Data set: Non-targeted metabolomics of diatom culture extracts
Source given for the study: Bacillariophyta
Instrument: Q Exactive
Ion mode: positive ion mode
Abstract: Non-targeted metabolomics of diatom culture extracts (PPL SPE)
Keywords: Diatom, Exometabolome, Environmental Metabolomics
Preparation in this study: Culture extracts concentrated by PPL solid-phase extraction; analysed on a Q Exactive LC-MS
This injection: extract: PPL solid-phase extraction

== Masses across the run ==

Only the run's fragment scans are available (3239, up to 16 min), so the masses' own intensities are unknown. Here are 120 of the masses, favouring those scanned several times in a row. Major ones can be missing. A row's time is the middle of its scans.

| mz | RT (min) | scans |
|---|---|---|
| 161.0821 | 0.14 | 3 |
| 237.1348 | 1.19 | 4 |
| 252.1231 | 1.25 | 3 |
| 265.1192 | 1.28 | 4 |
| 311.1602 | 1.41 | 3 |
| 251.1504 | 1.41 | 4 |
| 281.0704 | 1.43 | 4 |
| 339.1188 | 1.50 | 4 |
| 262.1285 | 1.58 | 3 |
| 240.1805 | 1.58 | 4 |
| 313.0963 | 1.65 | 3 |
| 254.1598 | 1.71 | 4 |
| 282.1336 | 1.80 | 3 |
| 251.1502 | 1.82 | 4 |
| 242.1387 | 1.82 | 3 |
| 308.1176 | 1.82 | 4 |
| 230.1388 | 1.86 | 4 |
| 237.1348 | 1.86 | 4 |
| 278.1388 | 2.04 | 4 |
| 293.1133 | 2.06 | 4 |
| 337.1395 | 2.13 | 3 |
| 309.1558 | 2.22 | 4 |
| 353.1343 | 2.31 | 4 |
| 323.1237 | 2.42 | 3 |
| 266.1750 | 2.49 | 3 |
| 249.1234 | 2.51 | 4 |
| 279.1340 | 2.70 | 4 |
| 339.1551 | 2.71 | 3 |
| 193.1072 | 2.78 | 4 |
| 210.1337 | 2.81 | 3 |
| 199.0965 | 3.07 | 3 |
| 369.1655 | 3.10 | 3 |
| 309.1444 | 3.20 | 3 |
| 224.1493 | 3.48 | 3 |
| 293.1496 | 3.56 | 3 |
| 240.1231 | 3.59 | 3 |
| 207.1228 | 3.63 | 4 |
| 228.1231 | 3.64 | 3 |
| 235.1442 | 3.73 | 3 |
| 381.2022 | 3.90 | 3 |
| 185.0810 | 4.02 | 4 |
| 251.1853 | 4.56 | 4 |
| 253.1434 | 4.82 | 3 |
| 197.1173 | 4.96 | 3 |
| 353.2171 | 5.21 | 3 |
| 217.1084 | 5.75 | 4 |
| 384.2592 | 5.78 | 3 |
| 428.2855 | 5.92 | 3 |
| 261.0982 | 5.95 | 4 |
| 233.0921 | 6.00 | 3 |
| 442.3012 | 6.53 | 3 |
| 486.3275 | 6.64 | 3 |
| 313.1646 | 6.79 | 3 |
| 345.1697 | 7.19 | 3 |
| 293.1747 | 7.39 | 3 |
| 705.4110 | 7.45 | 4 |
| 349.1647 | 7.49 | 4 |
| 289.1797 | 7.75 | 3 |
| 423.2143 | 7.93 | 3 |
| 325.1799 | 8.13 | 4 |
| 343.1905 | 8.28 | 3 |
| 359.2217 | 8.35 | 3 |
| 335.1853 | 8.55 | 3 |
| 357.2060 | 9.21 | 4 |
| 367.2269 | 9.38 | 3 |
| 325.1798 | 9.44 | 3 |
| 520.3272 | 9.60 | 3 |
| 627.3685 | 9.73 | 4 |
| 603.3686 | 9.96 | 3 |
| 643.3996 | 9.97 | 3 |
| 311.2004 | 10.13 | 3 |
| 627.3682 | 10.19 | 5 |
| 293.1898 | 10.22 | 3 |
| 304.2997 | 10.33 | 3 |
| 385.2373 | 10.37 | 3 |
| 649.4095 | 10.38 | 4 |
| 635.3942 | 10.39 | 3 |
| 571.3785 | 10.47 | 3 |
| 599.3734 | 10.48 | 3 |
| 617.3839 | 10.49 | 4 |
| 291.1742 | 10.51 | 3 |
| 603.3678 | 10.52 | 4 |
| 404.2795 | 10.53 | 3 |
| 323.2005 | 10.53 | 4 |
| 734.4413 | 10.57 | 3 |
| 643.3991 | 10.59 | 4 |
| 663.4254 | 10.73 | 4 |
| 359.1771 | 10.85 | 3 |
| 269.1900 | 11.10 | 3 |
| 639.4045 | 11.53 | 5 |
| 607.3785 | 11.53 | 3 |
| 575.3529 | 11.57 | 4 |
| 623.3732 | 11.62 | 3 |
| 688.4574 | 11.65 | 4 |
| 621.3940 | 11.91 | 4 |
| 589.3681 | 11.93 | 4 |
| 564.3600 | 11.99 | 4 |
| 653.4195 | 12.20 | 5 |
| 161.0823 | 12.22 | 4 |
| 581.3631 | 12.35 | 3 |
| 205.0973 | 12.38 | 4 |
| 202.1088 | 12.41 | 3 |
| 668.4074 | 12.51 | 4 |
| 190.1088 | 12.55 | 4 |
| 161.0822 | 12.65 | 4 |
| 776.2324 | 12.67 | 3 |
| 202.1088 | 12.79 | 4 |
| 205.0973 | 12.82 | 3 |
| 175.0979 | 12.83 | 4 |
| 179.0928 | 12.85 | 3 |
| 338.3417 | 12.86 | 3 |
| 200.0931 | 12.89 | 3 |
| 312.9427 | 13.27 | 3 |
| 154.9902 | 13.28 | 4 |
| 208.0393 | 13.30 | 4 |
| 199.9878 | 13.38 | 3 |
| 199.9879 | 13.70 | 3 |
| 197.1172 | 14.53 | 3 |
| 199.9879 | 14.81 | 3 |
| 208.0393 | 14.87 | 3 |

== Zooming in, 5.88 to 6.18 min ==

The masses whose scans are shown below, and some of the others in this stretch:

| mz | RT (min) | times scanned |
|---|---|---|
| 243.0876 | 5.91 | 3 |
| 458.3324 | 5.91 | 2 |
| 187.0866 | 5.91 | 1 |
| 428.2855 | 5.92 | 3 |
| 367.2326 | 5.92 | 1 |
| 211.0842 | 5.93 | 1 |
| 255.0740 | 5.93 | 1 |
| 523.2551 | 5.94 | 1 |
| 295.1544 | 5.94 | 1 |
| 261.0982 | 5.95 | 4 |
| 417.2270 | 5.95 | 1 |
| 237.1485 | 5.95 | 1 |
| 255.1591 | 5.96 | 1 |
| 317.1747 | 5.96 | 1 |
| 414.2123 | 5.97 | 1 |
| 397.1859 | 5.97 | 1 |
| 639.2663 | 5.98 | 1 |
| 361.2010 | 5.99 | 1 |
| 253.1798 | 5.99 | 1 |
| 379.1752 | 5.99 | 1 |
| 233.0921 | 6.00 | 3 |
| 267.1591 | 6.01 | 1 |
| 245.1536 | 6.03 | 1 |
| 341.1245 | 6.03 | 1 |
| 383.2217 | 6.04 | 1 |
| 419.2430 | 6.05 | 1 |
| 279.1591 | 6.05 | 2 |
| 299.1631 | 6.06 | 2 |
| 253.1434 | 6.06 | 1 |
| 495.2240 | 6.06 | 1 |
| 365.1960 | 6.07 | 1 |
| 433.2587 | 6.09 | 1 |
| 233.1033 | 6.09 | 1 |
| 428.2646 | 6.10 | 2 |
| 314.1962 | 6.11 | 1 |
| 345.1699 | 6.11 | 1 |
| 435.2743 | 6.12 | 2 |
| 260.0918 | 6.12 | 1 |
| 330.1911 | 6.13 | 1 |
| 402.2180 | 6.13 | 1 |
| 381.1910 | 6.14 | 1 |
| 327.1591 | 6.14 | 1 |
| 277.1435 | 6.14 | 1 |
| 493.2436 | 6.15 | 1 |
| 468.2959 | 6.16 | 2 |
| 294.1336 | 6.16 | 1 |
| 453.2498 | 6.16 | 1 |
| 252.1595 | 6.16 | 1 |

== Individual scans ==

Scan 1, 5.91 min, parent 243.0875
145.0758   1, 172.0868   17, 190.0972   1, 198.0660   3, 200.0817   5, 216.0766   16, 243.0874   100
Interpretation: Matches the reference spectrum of lumichrome. Formula C12H10N4O2, ion [M+H]+, structure Cc1cc2nc3nc(O)nc(O)c3nc2cc1C.
Assigned peaks:
  243.0874 precursor
  216.0766 C11H10N3O2+ loss of HCN
  200.0817 C11H10N3O+ loss of HNCO
  198.0660 C11H8N3O+ loss of CH3NO
  172.0868 C10H10N3+ loss of C2HNO2

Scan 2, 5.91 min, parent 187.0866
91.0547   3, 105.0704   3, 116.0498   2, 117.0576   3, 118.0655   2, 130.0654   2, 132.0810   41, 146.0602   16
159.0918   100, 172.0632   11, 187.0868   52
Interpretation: The ion is C11H11N2O+.
Assigned peaks:
  187.0868 precursor
  172.0632 C10H8N2O+•
  159.0918 C10H11N2+ loss of CO
  146.0602 C9H8NO+ loss of C2H3N
  132.0810 C9H10N+ loss of C2HNO

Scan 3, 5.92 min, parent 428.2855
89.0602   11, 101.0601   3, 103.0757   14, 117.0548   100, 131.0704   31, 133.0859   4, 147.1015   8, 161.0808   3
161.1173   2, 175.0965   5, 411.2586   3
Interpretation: Likely formula C19H38O9 ([M+NH4]+, ion C19H42NO9+). Likely class: Carboxylic acids and derivatives.
Assigned peaks:
  175.0965 C8H15O4+
  147.1015 C7H15O3+
  131.0704 C6H11O3+
  117.0548 C5H9O3+
  103.0757 C5H11O2+
  89.0602 C4H9O2+

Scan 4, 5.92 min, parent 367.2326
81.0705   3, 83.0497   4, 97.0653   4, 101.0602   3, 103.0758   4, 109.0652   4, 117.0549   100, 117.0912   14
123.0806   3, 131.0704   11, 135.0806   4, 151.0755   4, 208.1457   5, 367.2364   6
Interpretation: Likely formula C17H34O8 ([M+H]+, ion C17H35O8+).
Assigned peaks:
  367.2364 precursor
  131.0704 C6H11O3+
  117.0912 C6H13O2+
  117.0549 C5H9O3+
  109.0652 C7H9O+
  103.0758 C5H11O2+
  83.0497 C5H7O+

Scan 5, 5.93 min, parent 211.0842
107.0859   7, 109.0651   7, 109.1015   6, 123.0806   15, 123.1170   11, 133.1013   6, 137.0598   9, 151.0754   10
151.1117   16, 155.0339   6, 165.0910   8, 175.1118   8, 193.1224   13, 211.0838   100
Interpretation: Small ions: 165.0910 C10H13O2+, 155.0339 C7H7O4+, 151.0754 C9H11O2+, 137.0598 C8H9O2+, 109.0651 C7H9O+, 107.0859 C8H11+. No confident formula. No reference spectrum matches.

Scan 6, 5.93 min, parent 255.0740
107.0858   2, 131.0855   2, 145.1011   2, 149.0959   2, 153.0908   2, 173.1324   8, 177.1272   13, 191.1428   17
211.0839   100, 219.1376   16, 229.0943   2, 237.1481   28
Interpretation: Likely formula C12H12N2O3 ([M+Na]+, ion C12H12N2NaO3+). This ion alone may not settle the call.
Assigned peaks:
  211.0839 C11H12N2NaO+ loss of CO2

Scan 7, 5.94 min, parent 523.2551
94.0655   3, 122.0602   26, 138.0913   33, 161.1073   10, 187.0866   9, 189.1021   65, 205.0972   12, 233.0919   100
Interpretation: Small ions: 161.1073 C10H13N2+, 138.0913 C8H12NO+, 122.0602 C7H8NO+. Formula candidates: C28H35N4O6+ 0.37. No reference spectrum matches.

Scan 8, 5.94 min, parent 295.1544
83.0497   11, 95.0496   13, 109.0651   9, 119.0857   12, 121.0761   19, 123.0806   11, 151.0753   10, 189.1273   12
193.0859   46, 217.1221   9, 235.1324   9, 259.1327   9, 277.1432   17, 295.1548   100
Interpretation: The ion is C16H23O5+.
Assigned peaks:
  295.1548 precursor
  277.1432 C16H21O4+ loss of H2O
  259.1327 C16H19O3+ loss of 2 H2O
  235.1324 C14H19O3+ loss of C2H4O2
  217.1221 C14H17O2+ loss of C2H6O3
  193.0859 C11H13O3+
  189.1273 C13H17O+
  151.0753 C9H11O2+
  119.0857 C9H11+
  109.0651 C7H9O+
  95.0496 C6H7O+
  83.0497 C5H7O+

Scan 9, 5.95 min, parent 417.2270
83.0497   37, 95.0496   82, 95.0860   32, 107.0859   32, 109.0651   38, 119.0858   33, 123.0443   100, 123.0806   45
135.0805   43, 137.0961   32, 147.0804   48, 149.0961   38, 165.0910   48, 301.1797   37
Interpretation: Likely formula C24H32O6 ([M+H]+, ion C24H33O6+).
Assigned peaks:
  301.1797 C19H25O3+
  165.0910 C10H13O2+
  147.0804 C10H11O+
  137.0961 C9H13O+
  123.0443 C7H7O2+
  119.0858 C9H11+
  109.0651 C7H9O+
  107.0859 C8H11+
  95.0860 C7H11+
  95.0496 C6H7O+
  83.0497 C5H7O+

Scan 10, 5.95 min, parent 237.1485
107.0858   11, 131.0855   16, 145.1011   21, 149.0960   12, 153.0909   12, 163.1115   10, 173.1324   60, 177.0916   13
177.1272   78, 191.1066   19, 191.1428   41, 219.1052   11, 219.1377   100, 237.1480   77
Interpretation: The ion is C14H21O3+.
Assigned peaks:
  237.1480 precursor
  219.1377 C14H19O2+ loss of H2O
  191.1428 C13H19O+ loss of CH2O2
  191.1066 C12H15O2+ loss of C2H6O
  177.1272 C12H17O+ loss of C2H4O2
  177.0916 C11H13O2+ loss of C3H8O
  173.1324 C13H17+ loss of CH2O2 + H2O
  163.1115 C11H15O+ loss of C3H6O2
  153.0909 C9H13O2+ loss of C5H8O
  131.0855 C10H11+
  107.0858 C8H11+

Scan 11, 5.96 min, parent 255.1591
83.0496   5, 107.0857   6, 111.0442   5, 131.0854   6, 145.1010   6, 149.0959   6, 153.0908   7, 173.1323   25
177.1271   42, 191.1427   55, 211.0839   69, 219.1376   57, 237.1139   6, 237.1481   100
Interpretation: Likely formula C14H22O4 ([M+H]+, ion C14H23O4+).
Assigned peaks:
  237.1481 C14H21O3+ loss of H2O
  219.1376 C14H19O2+ loss of 2 H2O
  191.1427 C13H19O+ loss of CH2O2 + H2O
  177.1271 C12H17O+ loss of C2H6O3
  173.1323 C13H17+
  153.0908 C9H13O2+
  131.0854 C10H11+
  111.0442 C6H7O2+
  107.0857 C8H11+
  83.0496 C5H7O+

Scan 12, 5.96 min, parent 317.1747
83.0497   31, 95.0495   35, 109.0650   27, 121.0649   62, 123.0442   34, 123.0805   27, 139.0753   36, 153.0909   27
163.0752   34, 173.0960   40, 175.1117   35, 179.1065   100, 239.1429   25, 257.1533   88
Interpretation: Likely formula C19H24O4 ([M+H]+, ion C19H25O4+).
Assigned peaks:
  257.1533 C17H21O2+ loss of C2H4O2
  239.1429 C17H19O+ loss of C2H6O3
  179.1065 C11H15O2+
  175.1117 C12H15O+
  173.0960 C12H13O+
  163.0752 C10H11O2+
  153.0909 C9H13O2+
  139.0753 C8H11O2+
  123.0442 C7H7O2+
  121.0649 C8H9O+
  109.0650 C7H9O+
  95.0495 C6H7O+
  83.0497 C5H7O+

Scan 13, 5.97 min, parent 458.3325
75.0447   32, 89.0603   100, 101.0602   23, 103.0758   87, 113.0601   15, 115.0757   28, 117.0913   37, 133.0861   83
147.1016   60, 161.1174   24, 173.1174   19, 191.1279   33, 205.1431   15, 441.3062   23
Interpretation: Likely formula C21H44O9 ([M+NH4]+, ion C21H48NO9+).
Assigned peaks:
  441.3062 C21H45O9+ loss of NH3
  205.1431 C10H21O4+
  191.1279 C9H19O4+
  173.1174 C9H17O3+
  161.1174 C8H17O3+
  147.1016 C7H15O3+
  117.0913 C6H13O2+
  115.0757 C6H11O2+
  113.0601 C6H9O2+
  103.0758 C5H11O2+
  101.0602 C5H9O2+
  89.0603 C4H9O2+
  75.0447 C3H7O2+

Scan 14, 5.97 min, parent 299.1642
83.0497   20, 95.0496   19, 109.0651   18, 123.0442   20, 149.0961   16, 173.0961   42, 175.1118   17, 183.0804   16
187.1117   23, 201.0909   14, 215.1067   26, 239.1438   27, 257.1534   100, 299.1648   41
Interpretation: The ion is C19H23O3+.
Assigned peaks:
  299.1648 precursor
  257.1534 C17H21O2+ loss of C2H2O
  239.1438 C17H19O+ loss of C2H4O2
  215.1067 C14H15O2+ loss of C5H8O
  201.0909 C13H13O2+ loss of C6H10O
  187.1117 C13H15O+
  183.0804 C13H11O+
  175.1118 C12H15O+
  173.0961 C12H13O+
  123.0442 C7H7O2+
  109.0651 C7H9O+
  95.0496 C6H7O+
  83.0497 C5H7O+

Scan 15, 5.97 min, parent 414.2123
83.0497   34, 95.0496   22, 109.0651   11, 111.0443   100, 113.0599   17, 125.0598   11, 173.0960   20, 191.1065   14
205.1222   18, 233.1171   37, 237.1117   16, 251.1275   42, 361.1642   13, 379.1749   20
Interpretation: Likely formula C20H28O8 ([M+NH4]+, ion C20H32NO8+).
Assigned peaks:
  379.1749 C20H27O7+ loss of H2O + NH3
  361.1642 C20H25O6+ loss of 2 H2O + NH3
  251.1275 C14H19O4+
  237.1117 C13H17O4+
  233.1171 C14H17O3+
  205.1222 C13H17O2+
  191.1065 C12H15O2+
  173.0960 C12H13O+
  125.0598 C7H9O2+
  113.0599 C6H9O2+
  111.0443 C6H7O2+
  109.0651 C7H9O+
  95.0496 C6H7O+
  83.0497 C5H7O+

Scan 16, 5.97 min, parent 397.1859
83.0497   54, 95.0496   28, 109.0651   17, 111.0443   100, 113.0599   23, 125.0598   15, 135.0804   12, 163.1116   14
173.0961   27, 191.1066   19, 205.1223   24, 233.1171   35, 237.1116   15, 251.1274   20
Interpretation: Appears at about the same time as scan 15, and the two masses fit one molecule, C20H28O8, as [M+NH4]+ there and [M+H]+ here. The ion is then C20H29O8+.
Assigned peaks:
  251.1274 C14H19O4+
  237.1116 C13H17O4+
  233.1171 C14H17O3+
  205.1223 C13H17O2+
  191.1066 C12H15O2+
  173.0961 C12H13O+
  163.1116 C11H15O+
  125.0598 C7H9O2+
  113.0599 C6H9O2+
  111.0443 C6H7O2+
  109.0651 C7H9O+
  95.0496 C6H7O+
  83.0497 C5H7O+

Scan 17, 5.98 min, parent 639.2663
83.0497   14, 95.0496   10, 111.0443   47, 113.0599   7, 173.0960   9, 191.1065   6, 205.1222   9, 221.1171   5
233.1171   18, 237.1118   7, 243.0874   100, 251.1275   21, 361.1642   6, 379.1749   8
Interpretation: Small ions: 113.0599 C6H9O2+, 111.0443 C6H7O2+, 95.0496 C6H7O+. No confident formula. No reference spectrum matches.

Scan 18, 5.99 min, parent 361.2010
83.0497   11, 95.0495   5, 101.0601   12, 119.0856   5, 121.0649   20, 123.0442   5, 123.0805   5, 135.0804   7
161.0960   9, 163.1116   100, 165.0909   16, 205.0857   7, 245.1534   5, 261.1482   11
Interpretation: The ion is C21H29O5+.
Assigned peaks:
  261.1482 C16H21O3+
  245.1534 C16H21O2+
  205.0857 C12H13O3+
  165.0909 C10H13O2+
  163.1116 C11H15O+
  161.0960 C11H13O+
  123.0442 C7H7O2+
  121.0649 C8H9O+
  119.0856 C9H11+
  101.0601 C5H9O2+
  95.0495 C6H7O+
  83.0497 C5H7O+

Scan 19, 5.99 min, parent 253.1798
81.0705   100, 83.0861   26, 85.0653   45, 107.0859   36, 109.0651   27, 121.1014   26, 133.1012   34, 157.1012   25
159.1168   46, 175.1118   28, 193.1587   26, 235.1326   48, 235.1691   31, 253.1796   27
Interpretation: The ion is C15H25O3+.
Assigned peaks:
  253.1796 precursor
  235.1691 C15H23O2+ loss of H2O
  193.1587 C13H21O+ loss of C2H4O2
  175.1118 C12H15O+
  159.1168 C12H15+
  157.1012 C12H13+
  109.0651 C7H9O+
  107.0859 C8H11+
  85.0653 C5H9O+
  83.0861 C6H11+
  81.0705 C6H9+

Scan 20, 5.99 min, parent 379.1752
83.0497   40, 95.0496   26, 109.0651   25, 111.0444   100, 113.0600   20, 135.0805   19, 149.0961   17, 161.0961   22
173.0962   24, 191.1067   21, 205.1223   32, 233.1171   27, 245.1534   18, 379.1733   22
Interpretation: Elutes with scan 15, and the two masses fit one molecule, C20H28O8, as [M+NH4]+ there and [M+H-H2O]+ here. So this ion is probably C20H27O7+.
Assigned peaks:
  379.1733 precursor
  245.1534 C16H21O2+
  233.1171 C14H17O3+
  205.1223 C13H17O2+
  191.1067 C12H15O2+
  173.0962 C12H13O+
  161.0961 C11H13O+
  113.0600 C6H9O2+
  111.0444 C6H7O2+
  109.0651 C7H9O+
  95.0496 C6H7O+
  83.0497 C5H7O+

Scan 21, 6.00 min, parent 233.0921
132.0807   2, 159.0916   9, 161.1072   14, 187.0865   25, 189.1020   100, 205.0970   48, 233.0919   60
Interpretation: Elutes with scan 6, and the two masses fit one molecule, C12H12N2O3, as [M+Na]+ there and [M+H]+ here. So this ion is probably C12H13N2O3+.
Assigned peaks:
  233.0919 precursor
  205.0970 C11H13N2O2+ loss of CO
  189.1020 C11H13N2O+ loss of CO2
  187.0865 C11H11N2O+ loss of CH2O2
  161.1072 C10H13N2+ loss of C2O3
  159.0916 C10H11N2+ loss of C2H2O3

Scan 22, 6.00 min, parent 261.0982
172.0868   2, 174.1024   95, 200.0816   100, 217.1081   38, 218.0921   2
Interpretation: Likely formula C12H12N4O3 ([M+H]+, ion C12H13N4O3+).
Assigned peaks:
  217.1081 C11H13N4O+ loss of CO2
  200.0816 C11H10N3O+ loss of CH3NO2
  174.1024 C10H12N3+ loss of C2HNO3

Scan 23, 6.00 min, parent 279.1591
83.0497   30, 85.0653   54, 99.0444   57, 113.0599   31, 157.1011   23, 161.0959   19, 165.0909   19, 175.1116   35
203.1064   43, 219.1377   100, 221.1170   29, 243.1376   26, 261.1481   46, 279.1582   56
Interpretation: The ion is C16H23O4+.
Assigned peaks:
  279.1582 precursor
  261.1481 C16H21O3+ loss of H2O
  243.1376 C16H19O2+ loss of 2 H2O
  221.1170 C13H17O3+ loss of C3H6O
  219.1377 C14H19O2+ loss of C2H4O2
  203.1064 C13H15O2+ loss of C3H8O2
  175.1116 C12H15O+
  165.0909 C10H13O2+
  161.0959 C11H13O+
  157.1011 C12H13+
  113.0599 C6H9O2+
  99.0444 C5H7O2+
  85.0653 C5H9O+
  83.0497 C5H7O+

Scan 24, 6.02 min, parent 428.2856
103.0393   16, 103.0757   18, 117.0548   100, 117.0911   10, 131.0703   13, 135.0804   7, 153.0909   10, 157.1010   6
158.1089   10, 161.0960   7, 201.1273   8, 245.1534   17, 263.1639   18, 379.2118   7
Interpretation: Likely formula C19H38O9 ([M+NH4]+, ion C19H42NO9+). A better scan would help confirm this.
Assigned peaks:
  201.1273 C14H17O+
  161.0960 C11H13O+
  157.1010 C12H13+
  153.0909 C9H13O2+
  131.0703 C6H11O3+
  117.0911 C6H13O2+
  117.0548 C5H9O3+
  103.0757 C5H11O2+
  103.0393 C4H7O3+

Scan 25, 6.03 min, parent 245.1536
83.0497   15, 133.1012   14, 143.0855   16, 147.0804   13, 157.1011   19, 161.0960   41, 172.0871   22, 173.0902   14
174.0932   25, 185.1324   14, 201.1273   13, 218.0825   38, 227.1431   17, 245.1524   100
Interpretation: The ion is C16H21O2+.
Assigned peaks:
  245.1524 precursor
  227.1431 C16H19O+ loss of H2O
  201.1273 C14H17O+ loss of C2H4O
  185.1324 C14H17+ loss of C2H4O2
  161.0960 C11H13O+ loss of C5H8O
  157.1011 C12H13+ loss of C4H8O2
  147.0804 C10H11O+ loss of C6H10O
  143.0855 C11H11+
  83.0497 C5H7O+

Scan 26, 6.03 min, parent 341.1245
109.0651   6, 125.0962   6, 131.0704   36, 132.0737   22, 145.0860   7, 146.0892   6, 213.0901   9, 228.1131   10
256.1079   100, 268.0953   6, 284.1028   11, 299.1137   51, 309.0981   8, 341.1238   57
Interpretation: Likely formula C17H16N4O4 ([M+H]+, ion C17H17N4O4+).
Assigned peaks:
  341.1238 precursor
  309.0981 C16H13N4O3+ loss of CH4O
  299.1137 C15H15N4O3+ loss of C2H2O
  284.1028 C15H14N3O3+ loss of C2H3NO
  256.1079 C14H14N3O2+ loss of C3H3NO2
  228.1131 C13H14N3O+
  131.0704 C6H11O3+
  109.0651 C7H9O+

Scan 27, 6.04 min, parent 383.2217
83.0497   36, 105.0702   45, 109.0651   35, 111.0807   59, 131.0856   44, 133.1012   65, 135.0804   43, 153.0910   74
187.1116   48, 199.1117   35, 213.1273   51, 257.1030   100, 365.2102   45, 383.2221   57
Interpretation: The ion is C24H31O4+.
Assigned peaks:
  383.2221 precursor
  365.2102 C24H29O3+ loss of H2O
  213.1273 C15H17O+
  199.1117 C14H15O+
  187.1116 C13H15O+
  153.0910 C9H13O2+
  131.0856 C10H11+
  111.0807 C7H11O+
  109.0651 C7H9O+
  105.0702 C8H9+
  83.0497 C5H7O+

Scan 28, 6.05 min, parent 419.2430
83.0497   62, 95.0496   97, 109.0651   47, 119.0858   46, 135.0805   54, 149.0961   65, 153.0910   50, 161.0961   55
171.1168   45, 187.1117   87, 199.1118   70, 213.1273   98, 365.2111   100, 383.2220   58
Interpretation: Likely formula C24H34O6 ([M+H]+, ion C24H35O6+).
Assigned peaks:
  383.2220 C24H31O4+ loss of 2 H2O
  365.2111 C24H29O3+ loss of 3 H2O
  213.1273 C15H17O+
  199.1118 C14H15O+
  187.1117 C13H15O+
  171.1168 C13H15+
  161.0961 C11H13O+
  153.0910 C9H13O2+
  119.0858 C9H11+
  109.0651 C7H9O+
  95.0496 C6H7O+
  83.0497 C5H7O+

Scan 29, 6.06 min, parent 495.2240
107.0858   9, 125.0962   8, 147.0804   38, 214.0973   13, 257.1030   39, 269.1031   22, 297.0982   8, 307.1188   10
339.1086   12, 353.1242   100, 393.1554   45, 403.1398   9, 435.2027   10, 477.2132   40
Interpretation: Likely formula C26H30N4O6 ([M+H]+, ion C26H31N4O6+). Likely class: Pteridines and derivatives.
Assigned peaks:
  477.2132 C26H29N4O5+ loss of H2O
  435.2027 C24H27N4O4+ loss of C2H4O2
  393.1554 C21H21N4O4+
  353.1242 C18H17N4O4+
  339.1086 C17H15N4O4+
  307.1188 C17H15N4O2+
  297.0982 C15H13N4O3+
  269.1031 C14H13N4O2+
  257.1030 C13H13N4O2+
  214.0973 C12H12N3O+
  147.0804 C10H11O+
  125.0962 C8H13O+
  107.0858 C8H11+

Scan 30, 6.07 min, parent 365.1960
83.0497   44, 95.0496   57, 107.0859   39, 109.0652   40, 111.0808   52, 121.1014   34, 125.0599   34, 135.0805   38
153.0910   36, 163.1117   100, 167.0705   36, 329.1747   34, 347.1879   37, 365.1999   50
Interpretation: Likely formula C20H28O6 ([M+H]+, ion C20H29O6+).
Assigned peaks:
  365.1999 precursor
  329.1747 C20H25O4+ loss of 2 H2O
  167.0705 C9H11O3+
  163.1117 C11H15O+
  153.0910 C9H13O2+
  125.0599 C7H9O2+
  111.0808 C7H11O+
  109.0652 C7H9O+
  107.0859 C8H11+
  95.0496 C6H7O+
  83.0497 C5H7O+

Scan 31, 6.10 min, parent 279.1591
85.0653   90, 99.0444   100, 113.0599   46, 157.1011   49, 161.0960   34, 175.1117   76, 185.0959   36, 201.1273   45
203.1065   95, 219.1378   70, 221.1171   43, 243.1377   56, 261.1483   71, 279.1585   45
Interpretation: The ion is C16H23O4+.
Assigned peaks:
  279.1585 precursor
  261.1483 C16H21O3+ loss of H2O
  243.1377 C16H19O2+ loss of 2 H2O
  221.1171 C13H17O3+ loss of C3H6O
  219.1378 C14H19O2+ loss of C2H4O2
  203.1065 C13H15O2+ loss of C3H8O2
  201.1273 C14H17O+ loss of C2H6O3
  185.0959 C13H13O+
  175.1117 C12H15O+
  161.0960 C11H13O+
  157.1011 C12H13+
  113.0599 C6H9O2+
  99.0444 C5H7O2+
  85.0653 C5H9O+

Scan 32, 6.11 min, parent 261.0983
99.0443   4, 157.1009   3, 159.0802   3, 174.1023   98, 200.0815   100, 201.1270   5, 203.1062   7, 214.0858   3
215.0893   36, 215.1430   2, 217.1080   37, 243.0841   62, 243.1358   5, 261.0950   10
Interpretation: Likely formula C12H12N4O3 ([M+H]+, ion C12H13N4O3+).
Assigned peaks:
  217.1080 C11H13N4O+ loss of CO2
  200.0815 C11H10N3O+ loss of CH3NO2
  174.1023 C10H12N3+ loss of C2HNO3

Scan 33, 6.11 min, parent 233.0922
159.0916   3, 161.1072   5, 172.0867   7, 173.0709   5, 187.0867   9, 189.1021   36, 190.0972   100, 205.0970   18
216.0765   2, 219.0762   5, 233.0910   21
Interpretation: Elutes with scan 6, and together they fit one molecule, C12H12N2O3, as [M+Na]+ there and [M+H]+ here. So this ion is probably C12H13N2O3+.

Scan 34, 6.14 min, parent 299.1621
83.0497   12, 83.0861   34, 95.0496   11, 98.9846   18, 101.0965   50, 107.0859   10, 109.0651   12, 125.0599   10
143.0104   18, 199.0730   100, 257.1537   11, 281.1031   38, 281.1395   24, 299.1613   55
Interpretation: Tentatively Bis(2-butoxyethyl) hydrogen phosphate, CCCCOCCOP(=O)(O)OCCOCCCC (C12H27O6P, [M+H]+). Likely class: Organic phosphoric acids and derivatives.
Possible structures for C12H27O6P [M+H]+ (probability):
  Bis(2-butoxyethyl) hydrogen phosphate, CCCCOCCOP(=O)(O)OCCOCCCC, p=57%
  other, p=43%
Assigned peaks:
  299.1613 precursor
  199.0730 C6H16O5P+
  143.0104 C2H8O5P+
  125.0599 C7H9O2+
  109.0651 C7H9O+
  107.0859 C8H11+
  101.0965 C6H13O+
  98.9846 H4O4P+
  95.0496 C6H7O+
  83.0861 C6H11+
  83.0497 C5H7O+

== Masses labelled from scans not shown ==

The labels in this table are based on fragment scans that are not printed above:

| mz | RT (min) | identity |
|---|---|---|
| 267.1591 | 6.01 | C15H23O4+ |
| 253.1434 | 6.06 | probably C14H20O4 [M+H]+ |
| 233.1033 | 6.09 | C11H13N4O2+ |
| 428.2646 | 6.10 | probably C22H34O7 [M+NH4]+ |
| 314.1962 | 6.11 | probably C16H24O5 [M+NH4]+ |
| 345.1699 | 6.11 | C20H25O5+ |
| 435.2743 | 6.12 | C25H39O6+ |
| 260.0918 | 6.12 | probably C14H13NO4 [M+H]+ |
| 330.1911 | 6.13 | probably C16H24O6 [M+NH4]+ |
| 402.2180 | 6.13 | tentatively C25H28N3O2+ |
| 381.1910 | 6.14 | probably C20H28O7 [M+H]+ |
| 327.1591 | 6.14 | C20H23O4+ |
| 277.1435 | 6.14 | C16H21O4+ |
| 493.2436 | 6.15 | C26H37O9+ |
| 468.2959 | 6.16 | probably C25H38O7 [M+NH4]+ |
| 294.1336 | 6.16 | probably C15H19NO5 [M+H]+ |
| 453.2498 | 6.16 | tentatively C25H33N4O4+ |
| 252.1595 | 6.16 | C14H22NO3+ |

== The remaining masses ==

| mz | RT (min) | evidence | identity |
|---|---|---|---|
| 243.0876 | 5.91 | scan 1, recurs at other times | putatively lumichrome, C12H10N4O2 [M+H]+ (perhaps background, or a peak's tail) |
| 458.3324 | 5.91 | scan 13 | probably C21H44O9 [M+NH4]+ |
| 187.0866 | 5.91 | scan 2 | C11H11N2O+ |
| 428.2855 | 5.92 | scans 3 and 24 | probably C19H38O9 [M+NH4]+ |
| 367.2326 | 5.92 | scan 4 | probably C17H34O8 [M+H]+ |
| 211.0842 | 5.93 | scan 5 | not assigned |
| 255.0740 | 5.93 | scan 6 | probably C12H12N2O3 [M+Na]+ |
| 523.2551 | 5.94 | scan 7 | not assigned |
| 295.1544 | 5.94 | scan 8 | C16H23O5+ |
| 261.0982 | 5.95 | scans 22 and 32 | probably C12H12N4O3 [M+H]+ |
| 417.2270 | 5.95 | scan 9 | probably C24H32O6 [M+H]+ |
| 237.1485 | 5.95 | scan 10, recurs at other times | C14H21O3+ (perhaps background, or a peak's tail) |
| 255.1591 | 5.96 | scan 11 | probably C14H22O4 [M+H]+ |
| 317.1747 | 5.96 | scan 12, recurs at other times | probably C19H24O4 [M+H]+ (perhaps background, or a peak's tail) |
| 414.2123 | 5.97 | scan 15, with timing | probably [M+NH4]+ of the molecule that gives 397.1859 (C20H28O8) |
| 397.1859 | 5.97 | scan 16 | probably C20H28O8 [M+H]+ |
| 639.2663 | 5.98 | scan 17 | not assigned |
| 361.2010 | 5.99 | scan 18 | C21H29O5+ |
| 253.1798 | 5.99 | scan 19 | C15H25O3+ |
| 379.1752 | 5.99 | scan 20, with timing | probably [M+H-H2O]+ of the molecule that gives 397.1859 (C20H28O8) |
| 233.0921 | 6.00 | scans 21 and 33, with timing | probably [M+H]+ of the molecule that gives 255.0740 (C12H12N2O3) |
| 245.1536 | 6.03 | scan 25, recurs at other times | C16H21O2+ (perhaps background, or a peak's tail) |
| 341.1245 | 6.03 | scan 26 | probably C17H16N4O4 [M+H]+ |
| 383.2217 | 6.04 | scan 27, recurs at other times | C24H31O4+ (perhaps background, or a peak's tail) |
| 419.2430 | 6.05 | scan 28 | probably C24H34O6 [M+H]+ |
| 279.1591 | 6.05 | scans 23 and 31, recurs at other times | C16H23O4+ (perhaps background, or a peak's tail) |
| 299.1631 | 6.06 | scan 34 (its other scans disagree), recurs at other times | tentatively Bis(2-butoxyethyl) hydrogen phosphate, C12H27O6P [M+H]+, usually a lab contaminant (perhaps background, or a peak's tail) |
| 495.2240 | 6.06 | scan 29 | probably C26H30N4O6 [M+H]+ |
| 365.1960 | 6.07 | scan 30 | probably C20H28O6 [M+H]+ |
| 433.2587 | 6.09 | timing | probably [M+H-H2O]+ of the molecule that gives 468.2959 (C25H38O7) |

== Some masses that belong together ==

- At 5.93 min, 2 masses probably come from one molecule, C12H12N2O3: 255.0740 [M+Na]+ and 233.0921 [M+H]+.
- At 5.97 min, 3 masses probably come from one molecule, C20H28O8: 397.1859 [M+H]+, 414.2123 [M+NH4]+ and 379.1752 [M+H-H2O]+.
- At 6.16 min, 2 masses probably come from one molecule, C25H38O7: 468.2959 [M+NH4]+ and 433.2587 [M+H-H2O]+.